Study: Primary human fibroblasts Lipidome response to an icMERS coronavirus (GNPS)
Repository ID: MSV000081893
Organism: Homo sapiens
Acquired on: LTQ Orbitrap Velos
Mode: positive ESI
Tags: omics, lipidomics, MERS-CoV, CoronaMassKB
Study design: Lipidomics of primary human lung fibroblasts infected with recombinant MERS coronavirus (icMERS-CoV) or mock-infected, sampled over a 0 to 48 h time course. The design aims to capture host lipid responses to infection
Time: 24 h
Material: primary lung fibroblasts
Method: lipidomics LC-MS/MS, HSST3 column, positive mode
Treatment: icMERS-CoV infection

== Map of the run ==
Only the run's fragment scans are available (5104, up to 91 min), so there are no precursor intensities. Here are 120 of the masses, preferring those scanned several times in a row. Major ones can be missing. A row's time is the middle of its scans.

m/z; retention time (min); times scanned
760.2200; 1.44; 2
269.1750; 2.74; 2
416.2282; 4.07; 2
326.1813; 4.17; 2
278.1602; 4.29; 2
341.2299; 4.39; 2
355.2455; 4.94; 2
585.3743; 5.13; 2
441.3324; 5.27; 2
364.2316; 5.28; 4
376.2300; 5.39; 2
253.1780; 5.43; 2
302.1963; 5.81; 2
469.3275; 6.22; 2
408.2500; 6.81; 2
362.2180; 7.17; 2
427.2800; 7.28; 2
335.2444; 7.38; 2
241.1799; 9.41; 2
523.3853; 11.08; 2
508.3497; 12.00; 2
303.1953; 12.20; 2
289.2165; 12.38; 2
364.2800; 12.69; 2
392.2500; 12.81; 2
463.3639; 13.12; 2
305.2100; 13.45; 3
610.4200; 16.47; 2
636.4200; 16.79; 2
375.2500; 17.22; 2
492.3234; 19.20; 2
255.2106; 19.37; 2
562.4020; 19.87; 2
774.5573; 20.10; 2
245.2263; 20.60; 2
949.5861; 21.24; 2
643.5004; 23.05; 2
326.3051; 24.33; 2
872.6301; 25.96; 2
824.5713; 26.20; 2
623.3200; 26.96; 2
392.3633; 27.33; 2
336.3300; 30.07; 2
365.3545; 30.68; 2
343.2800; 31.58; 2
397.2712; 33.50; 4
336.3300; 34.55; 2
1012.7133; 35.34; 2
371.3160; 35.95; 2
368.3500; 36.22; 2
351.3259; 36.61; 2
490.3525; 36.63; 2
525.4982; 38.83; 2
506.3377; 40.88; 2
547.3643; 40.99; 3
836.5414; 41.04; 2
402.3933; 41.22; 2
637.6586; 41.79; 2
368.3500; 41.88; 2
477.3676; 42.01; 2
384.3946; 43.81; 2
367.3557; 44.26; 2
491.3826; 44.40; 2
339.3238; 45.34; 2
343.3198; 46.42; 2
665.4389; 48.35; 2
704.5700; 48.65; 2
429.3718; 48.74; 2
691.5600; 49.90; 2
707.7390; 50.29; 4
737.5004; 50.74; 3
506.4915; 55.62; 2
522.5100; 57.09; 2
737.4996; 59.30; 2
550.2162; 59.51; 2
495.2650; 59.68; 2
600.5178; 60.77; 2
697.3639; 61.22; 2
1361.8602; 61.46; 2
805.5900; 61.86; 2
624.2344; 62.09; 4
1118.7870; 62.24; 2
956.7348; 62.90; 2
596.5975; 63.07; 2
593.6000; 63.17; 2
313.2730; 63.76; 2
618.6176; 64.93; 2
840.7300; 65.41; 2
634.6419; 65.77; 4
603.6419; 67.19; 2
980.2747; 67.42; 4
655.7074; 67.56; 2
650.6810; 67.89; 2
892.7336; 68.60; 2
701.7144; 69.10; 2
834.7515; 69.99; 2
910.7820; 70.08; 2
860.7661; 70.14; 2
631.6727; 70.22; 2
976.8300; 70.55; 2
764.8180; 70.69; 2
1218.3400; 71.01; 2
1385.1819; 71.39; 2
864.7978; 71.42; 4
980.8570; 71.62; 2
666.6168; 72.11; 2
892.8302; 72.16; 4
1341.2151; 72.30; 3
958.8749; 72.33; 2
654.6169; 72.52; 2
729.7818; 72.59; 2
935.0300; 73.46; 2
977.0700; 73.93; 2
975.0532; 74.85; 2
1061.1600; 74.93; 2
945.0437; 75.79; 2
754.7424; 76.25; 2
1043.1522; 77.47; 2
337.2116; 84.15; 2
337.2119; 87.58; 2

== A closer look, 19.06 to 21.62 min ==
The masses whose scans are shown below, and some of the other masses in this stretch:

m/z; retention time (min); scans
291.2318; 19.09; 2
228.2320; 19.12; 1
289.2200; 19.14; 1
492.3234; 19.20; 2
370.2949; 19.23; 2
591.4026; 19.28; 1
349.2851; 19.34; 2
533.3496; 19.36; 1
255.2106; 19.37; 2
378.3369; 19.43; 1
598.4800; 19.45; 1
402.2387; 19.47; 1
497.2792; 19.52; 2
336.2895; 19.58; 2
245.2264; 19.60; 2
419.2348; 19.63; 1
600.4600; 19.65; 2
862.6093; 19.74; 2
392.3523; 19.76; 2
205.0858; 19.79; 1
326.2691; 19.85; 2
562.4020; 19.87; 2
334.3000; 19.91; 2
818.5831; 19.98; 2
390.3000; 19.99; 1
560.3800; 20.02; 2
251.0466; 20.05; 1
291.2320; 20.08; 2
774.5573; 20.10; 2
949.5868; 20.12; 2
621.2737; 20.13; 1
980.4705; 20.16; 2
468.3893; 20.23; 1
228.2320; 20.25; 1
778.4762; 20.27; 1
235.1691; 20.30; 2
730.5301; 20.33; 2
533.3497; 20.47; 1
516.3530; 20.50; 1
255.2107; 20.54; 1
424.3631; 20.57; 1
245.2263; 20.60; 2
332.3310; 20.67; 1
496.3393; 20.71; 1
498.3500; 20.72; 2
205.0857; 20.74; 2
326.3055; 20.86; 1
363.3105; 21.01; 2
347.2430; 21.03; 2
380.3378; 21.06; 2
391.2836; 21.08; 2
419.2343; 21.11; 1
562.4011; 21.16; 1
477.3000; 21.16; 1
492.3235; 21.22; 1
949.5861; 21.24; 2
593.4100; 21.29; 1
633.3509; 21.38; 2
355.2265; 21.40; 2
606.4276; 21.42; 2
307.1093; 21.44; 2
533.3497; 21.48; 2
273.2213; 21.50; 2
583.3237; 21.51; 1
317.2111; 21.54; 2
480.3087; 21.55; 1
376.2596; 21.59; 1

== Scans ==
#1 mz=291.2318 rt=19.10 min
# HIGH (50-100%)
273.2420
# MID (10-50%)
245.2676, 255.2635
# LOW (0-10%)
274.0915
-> The ion is C19H31O2+. A better scan would help confirm this. Much of the strong signal is not assigned to this ion.

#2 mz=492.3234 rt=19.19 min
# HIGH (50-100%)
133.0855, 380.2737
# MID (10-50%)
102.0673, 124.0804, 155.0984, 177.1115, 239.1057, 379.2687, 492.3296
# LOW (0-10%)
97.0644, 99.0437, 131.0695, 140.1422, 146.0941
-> Best ion formula, uncertain: C28H47NO4P+. Another ion of the same compound would help confirm this.

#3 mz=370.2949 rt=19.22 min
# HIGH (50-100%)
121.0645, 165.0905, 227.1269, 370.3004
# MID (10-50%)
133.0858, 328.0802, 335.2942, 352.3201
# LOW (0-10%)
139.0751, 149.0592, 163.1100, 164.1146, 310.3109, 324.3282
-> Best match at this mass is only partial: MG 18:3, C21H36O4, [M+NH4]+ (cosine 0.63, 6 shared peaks). Formula candidates: C21H40NO4+, score 0.40.

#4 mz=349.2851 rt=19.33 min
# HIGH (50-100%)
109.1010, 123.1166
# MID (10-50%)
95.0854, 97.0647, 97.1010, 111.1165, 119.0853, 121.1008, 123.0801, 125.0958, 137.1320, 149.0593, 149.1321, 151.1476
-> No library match. Formula candidates: C21H37N2O2+, score 0.30. Small ions: 151.1476 C11H19+, 149.1321 C11H17+, 137.1320 C10H17+, 123.1166 C9H15+, 121.1008 C9H13+, 119.0853 C9H11+, 111.1165 C8H15+, 109.1010 C8H13+, 97.1010 C7H13+, 95.0854 C7H11+.

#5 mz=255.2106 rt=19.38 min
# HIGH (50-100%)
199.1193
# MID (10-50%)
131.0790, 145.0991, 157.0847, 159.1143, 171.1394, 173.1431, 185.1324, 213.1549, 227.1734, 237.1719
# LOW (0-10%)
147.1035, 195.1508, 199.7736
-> The ion is C19H27+. A better scan would help confirm this. Much of the strong signal is not assigned to this ion.

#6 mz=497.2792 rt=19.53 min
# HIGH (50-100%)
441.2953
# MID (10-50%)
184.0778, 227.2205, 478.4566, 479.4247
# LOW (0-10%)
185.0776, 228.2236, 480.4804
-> Best ion formula, uncertain: C28H43NaO4P+. Another ion of the same compound would help confirm this.

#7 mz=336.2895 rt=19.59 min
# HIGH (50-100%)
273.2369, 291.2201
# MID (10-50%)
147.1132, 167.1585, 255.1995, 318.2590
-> Best ion formula, uncertain: C21H38NO2+. Much of the strong signal is not assigned to this ion.

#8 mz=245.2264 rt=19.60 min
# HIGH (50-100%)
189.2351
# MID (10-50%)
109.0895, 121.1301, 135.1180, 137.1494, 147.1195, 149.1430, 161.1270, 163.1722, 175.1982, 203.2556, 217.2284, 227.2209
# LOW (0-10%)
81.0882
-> The ion is C18H29+. A better scan would help confirm this. Much of the strong signal is not assigned to this ion.

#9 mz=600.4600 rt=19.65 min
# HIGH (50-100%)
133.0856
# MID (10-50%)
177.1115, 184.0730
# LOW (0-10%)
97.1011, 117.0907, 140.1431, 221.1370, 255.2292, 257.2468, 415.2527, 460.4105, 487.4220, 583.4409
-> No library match. Formula candidates: C37H62NO5+, score 0.49. Small ions: 140.1431 C9H18N+, 97.1011 C7H13+.

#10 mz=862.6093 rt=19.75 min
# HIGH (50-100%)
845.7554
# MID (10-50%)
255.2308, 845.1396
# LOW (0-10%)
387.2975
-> Best ion formula, uncertain: C42H88NO16+. A better scan would help confirm this. Much of the strong signal is not assigned to this ion.

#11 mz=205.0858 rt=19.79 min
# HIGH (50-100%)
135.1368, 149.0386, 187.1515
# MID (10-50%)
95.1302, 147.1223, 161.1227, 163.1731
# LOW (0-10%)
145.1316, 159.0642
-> The ion is C12H13O3+. A better scan would help confirm this. Much of the strong signal is not assigned to this ion.

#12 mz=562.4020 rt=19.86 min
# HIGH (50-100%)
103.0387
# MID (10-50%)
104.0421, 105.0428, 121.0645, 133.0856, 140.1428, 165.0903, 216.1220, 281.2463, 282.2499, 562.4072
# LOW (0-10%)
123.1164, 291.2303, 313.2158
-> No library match. No formula scored well. Small ions: 140.1428 C9H18N+, 123.1164 C9H15+, 103.0387 C4H7O3+.

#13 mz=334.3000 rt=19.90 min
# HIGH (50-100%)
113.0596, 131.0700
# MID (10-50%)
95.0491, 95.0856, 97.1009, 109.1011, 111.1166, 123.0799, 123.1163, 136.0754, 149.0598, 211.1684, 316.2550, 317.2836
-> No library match. No formula scored well. Small ions: 123.1163 C9H15+, 111.1166 C8H15+, 109.1011 C8H13+, 97.1009 C7H13+, 95.0856 C7H11+.

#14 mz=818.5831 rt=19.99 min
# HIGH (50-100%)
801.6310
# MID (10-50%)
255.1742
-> The ion is C40H84NO15+. A better scan would help confirm this. Much of the strong signal is not assigned to this ion.

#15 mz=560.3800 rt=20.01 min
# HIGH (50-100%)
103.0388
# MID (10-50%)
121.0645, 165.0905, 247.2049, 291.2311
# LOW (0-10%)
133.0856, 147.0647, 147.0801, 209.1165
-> [M+NH4]+ of C29H50O9; a weak lead is CCCCCCCCCc1ccc(OCCOCCOCCOCCOCCOCCOCC(=O)O)cc1 or something close to it.
Possible structures for C29H50O9 [M+NH4]+ (probability):
  CCCCCCCCCc1ccc(OCCOCCOCCOCCOCCOCCOCC(=O)O)cc1, p=0.10
  CCC(C)CCC(CC)c1ccc(OCCOCCOCCOCCOCCOCCOCC(=O)O)cc1, p=0.06
  other, p=0.84
Annotated peaks:
  103.0388 = C4H7O3+
  121.0645 = C8H9O+
  133.0856 = C6H13O3+
  147.0647 = C6H11O4+
  147.0801 = C10H11O+
  165.0905 = C10H13O2+
  209.1165 = C12H17O3+
  247.2049 = C17H27O+
  291.2311 = C19H31O2+

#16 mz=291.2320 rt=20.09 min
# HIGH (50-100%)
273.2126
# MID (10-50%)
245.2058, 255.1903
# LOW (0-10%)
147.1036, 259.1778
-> The ion is C19H31O2+. A better scan would help confirm this. Much of the strong signal is not assigned to this ion.

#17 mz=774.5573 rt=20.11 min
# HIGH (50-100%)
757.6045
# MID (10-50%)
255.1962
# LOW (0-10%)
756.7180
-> The ion is C38H80NO14+. A better scan would help confirm this. Much of the strong signal is not assigned to this ion.

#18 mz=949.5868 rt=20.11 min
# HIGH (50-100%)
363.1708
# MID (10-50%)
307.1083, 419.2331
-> Best ion formula, uncertain: C56H87O8P2+.

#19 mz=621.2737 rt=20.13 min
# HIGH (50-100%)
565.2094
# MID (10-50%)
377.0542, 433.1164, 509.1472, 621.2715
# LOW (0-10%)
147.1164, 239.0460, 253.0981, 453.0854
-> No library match. No formula scored well. Losses from the precursor: C4H8 to 565.2094. Small ions: 147.1164 C11H15+.

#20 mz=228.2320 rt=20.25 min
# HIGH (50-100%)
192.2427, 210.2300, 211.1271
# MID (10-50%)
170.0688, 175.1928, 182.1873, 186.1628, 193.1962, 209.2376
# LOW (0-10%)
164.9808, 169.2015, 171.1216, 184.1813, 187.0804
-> Best ion formula, uncertain: C14H30NO+. A better scan would help confirm this.

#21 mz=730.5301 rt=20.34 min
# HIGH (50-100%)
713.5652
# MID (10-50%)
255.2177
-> The ion is C36H76NO13+. A better scan would help confirm this. Much of the strong signal is not assigned to this ion.

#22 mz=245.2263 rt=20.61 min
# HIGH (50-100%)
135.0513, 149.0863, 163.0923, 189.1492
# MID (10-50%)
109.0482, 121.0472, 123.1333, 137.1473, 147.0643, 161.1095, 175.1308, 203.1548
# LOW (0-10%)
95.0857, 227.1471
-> The ion is C18H29+. A better scan would help confirm this. Much of the strong signal is not assigned to this ion.

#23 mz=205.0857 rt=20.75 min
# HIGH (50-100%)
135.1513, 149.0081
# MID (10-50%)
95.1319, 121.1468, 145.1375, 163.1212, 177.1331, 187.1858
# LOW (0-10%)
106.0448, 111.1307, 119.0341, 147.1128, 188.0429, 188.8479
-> The ion is C12H13O3+. A better scan would help confirm this. Much of the strong signal is not assigned to this ion.

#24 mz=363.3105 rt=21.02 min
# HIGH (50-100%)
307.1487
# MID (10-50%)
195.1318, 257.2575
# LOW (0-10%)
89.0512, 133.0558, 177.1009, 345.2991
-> Best ion formula, uncertain: C20H43O5+. A better scan would help confirm this. Much of the strong signal is not assigned to this ion.

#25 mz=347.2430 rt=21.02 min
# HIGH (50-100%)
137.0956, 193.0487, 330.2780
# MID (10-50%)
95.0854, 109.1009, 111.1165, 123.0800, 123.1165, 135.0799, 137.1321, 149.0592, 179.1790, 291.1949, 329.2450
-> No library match. No formula scored well. Small ions: 137.1321 C10H17+, 123.1165 C9H15+, 111.1165 C8H15+, 109.1009 C8H13+, 95.0854 C7H11+.

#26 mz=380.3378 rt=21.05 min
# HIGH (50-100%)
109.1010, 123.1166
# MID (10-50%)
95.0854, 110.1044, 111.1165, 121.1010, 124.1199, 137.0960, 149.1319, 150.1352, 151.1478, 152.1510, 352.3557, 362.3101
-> [M+NH4]+ of C20H42O5; a weak lead is 3,6,9,12-Tetraoxatetracosan-1-ol, CCCCCCCCCCCCOCCOCCOCCOCCO or something close to it. The call may need more than this one scan.
Possible structures for C20H42O5 [M+NH4]+ (probability):
  3,6,9,12-Tetraoxatetracosan-1-ol, CCCCCCCCCCCCOCCOCCOCCOCCO, p=0.33
  2-[2-[2-(2-dodecan-2-yloxyethoxy)ethoxy]ethoxy]ethanol, CCCCCCCCCCC(C)OCCOCCOCCOCCO, p=0.11
  2-[2-[2-(2-dodecan-3-yloxyethoxy)ethoxy]ethoxy]ethanol, CCCCCCCCCC(CC)OCCOCCOCCOCCO, p=0.03
  other, p=0.53
Annotated peaks:
  95.0854 = C7H11+
  109.1010 = C8H13+
  111.1165 = C8H15+
  121.1010 = C9H13+
  123.1166 = C9H15+
  137.0960 = C9H13O+
  149.1319 = C11H17+
  151.1478 = C11H19+

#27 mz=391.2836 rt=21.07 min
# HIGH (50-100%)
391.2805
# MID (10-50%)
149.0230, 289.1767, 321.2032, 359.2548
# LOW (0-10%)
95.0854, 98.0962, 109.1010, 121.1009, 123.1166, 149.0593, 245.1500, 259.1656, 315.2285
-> Likely formula C24H38O4 ([M+H]+, ion C24H39O4+). A better scan would help confirm this.
Annotated peaks:
  95.0854 = C7H11+
  109.1010 = C8H13+
  121.1009 = C9H13+
  123.1166 = C9H15+
  149.0230 = C8H5O3+
  149.0593 = C9H9O2+
  321.2032 = C19H29O4+ (C5H10 lost)
  359.2548 = C23H35O3+ (CH4O lost)
  391.2805 = C24H39O4+ precursor

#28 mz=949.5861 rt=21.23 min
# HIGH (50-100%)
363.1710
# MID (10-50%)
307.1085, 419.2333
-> Best ion formula, uncertain: C56H87O8P2+.

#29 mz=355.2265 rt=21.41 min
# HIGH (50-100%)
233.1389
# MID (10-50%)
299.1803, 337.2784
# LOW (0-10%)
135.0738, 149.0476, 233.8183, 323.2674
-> The ion is C23H31O3+. A better scan would help confirm this. Much of the strong signal is not assigned to this ion.

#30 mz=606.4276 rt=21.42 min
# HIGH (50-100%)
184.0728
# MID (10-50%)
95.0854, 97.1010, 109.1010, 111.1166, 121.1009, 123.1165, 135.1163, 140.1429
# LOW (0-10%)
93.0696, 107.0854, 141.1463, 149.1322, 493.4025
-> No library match. Formula candidates: C35H61NO5P+, score 0.10. Small ions: 149.1322 C11H17+, 140.1429 C9H18N+, 135.1163 C10H15+, 123.1165 C9H15+, 121.1009 C9H13+, 111.1166 C8H15+, 109.1010 C8H13+, 107.0854 C8H11+, 97.1010 C7H13+, 95.0854 C7H11+, 93.0696 C7H9+.

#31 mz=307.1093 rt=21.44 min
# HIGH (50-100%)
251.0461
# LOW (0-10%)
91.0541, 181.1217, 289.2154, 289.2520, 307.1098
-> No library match. Formula candidates: C17H20ClO3+, score 0.14. Losses from the precursor: C4H8 to 251.0461. Small ions: 91.0541 C7H7+.

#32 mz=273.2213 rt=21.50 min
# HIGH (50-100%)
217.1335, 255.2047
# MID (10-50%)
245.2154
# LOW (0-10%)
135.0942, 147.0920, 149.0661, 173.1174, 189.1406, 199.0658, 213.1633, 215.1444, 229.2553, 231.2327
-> The ion is C19H29O+. A better scan would help confirm this. Much of the strong signal is not assigned to this ion.

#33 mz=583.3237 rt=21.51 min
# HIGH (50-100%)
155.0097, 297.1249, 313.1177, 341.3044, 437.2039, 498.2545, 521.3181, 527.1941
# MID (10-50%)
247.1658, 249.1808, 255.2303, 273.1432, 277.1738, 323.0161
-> Best ion formula, uncertain: C32H48NaO8+.
Annotated peaks:
  247.1658 = C14H24NaO2+
  249.1808 = C14H26NaO2+
  255.2303 = C16H31O2+
  341.3044 = C21H41O3+

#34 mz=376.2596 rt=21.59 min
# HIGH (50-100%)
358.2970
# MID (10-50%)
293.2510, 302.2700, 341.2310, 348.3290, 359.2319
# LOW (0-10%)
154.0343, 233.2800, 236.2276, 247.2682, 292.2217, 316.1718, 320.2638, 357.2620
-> Best ion formula, uncertain: C21H34N3O3+. A better scan would help confirm this.

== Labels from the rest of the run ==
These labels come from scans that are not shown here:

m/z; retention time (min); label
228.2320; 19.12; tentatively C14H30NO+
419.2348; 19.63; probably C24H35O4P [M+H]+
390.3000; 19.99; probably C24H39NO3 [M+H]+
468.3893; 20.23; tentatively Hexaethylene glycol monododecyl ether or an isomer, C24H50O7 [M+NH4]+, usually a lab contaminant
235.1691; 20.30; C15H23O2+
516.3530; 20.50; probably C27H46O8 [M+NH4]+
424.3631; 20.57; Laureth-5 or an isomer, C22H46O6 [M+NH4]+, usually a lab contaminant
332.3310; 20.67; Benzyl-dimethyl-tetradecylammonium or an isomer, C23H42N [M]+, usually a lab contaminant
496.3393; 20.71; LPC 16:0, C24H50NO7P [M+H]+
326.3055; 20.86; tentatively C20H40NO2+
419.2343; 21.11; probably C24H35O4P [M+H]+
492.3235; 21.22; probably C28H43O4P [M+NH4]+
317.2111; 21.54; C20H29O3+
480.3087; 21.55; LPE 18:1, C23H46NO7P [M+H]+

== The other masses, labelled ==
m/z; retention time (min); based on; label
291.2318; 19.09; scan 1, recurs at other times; probably C19H31O2+ (the spectrum may be mixed) (perhaps background, or a peak's tail)
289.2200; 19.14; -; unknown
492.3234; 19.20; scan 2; tentatively C28H47NO4P+
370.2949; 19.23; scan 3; unknown
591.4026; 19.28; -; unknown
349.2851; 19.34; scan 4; unknown
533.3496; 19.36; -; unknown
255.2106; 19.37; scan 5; probably C19H27+ (the spectrum may be mixed)
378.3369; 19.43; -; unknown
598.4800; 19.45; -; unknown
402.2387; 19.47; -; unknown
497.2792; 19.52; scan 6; tentatively C28H43NaO4P+
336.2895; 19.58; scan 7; tentatively C21H38NO2+ (the spectrum may be mixed)
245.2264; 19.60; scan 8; probably C18H29+ (the spectrum may be mixed)
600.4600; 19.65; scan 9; unknown
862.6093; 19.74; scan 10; tentatively C42H88NO16+ (the spectrum may be mixed)
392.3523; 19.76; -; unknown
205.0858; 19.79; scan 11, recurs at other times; probably C12H13O3+ (the spectrum may be mixed) (perhaps background, or a peak's tail)
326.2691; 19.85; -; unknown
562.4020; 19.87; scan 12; unknown
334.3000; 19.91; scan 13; unknown
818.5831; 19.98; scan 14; probably C40H84NO15+ (the spectrum may be mixed)
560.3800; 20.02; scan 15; tentatively CCCCCCCCCc1ccc(OCCOCCOCCOCCOCCOCCOCC(=O)O)cc1 or an isomer, C29H50O9 [M+NH4]+, usually a lab contaminant
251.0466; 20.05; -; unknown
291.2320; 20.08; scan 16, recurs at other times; probably C19H31O2+ (the spectrum may be mixed) (perhaps background, or a peak's tail)
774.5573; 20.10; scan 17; probably C38H80NO14+ (the spectrum may be mixed)
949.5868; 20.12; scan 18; tentatively C56H87O8P2+
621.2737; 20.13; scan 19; unknown
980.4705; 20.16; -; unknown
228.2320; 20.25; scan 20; tentatively C14H30NO+
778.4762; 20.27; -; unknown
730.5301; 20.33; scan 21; probably C36H76NO13+ (the spectrum may be mixed)
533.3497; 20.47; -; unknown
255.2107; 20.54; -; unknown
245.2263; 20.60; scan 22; probably C18H29+ (the spectrum may be mixed)
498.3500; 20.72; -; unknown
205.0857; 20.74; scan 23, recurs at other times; probably C12H13O3+ (the spectrum may be mixed) (perhaps background, or a peak's tail)
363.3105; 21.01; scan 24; tentatively C20H43O5+ (the spectrum may be mixed)
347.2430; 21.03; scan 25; unknown
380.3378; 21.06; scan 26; tentatively 3,6,9,12-Tetraoxatetracosan-1-ol or an isomer, C20H42O5 [M+NH4]+, usually a lab contaminant
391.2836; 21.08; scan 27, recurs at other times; probably C24H38O4 [M+H]+ (perhaps background, or a peak's tail)
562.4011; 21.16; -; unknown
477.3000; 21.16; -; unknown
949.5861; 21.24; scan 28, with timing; probably [2M+H]+ of the molecule that gives 492.3235 (C28H43O4P)
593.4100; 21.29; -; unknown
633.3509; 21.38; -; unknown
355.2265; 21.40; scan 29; probably C23H31O3+ (the spectrum may be mixed)
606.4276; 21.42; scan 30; unknown
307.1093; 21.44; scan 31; unknown
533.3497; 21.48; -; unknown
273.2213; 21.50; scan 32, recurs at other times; probably C19H29O+ (the spectrum may be mixed) (perhaps background, or a peak's tail)
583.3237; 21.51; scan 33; tentatively C32H48NaO8+
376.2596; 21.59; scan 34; tentatively C21H34N3O3+

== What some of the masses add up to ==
- At 21.22 min, 2 masses probably come from one molecule, C28H43O4P: 492.3235 [M+NH4]+ and 949.5861 [2M+H]+.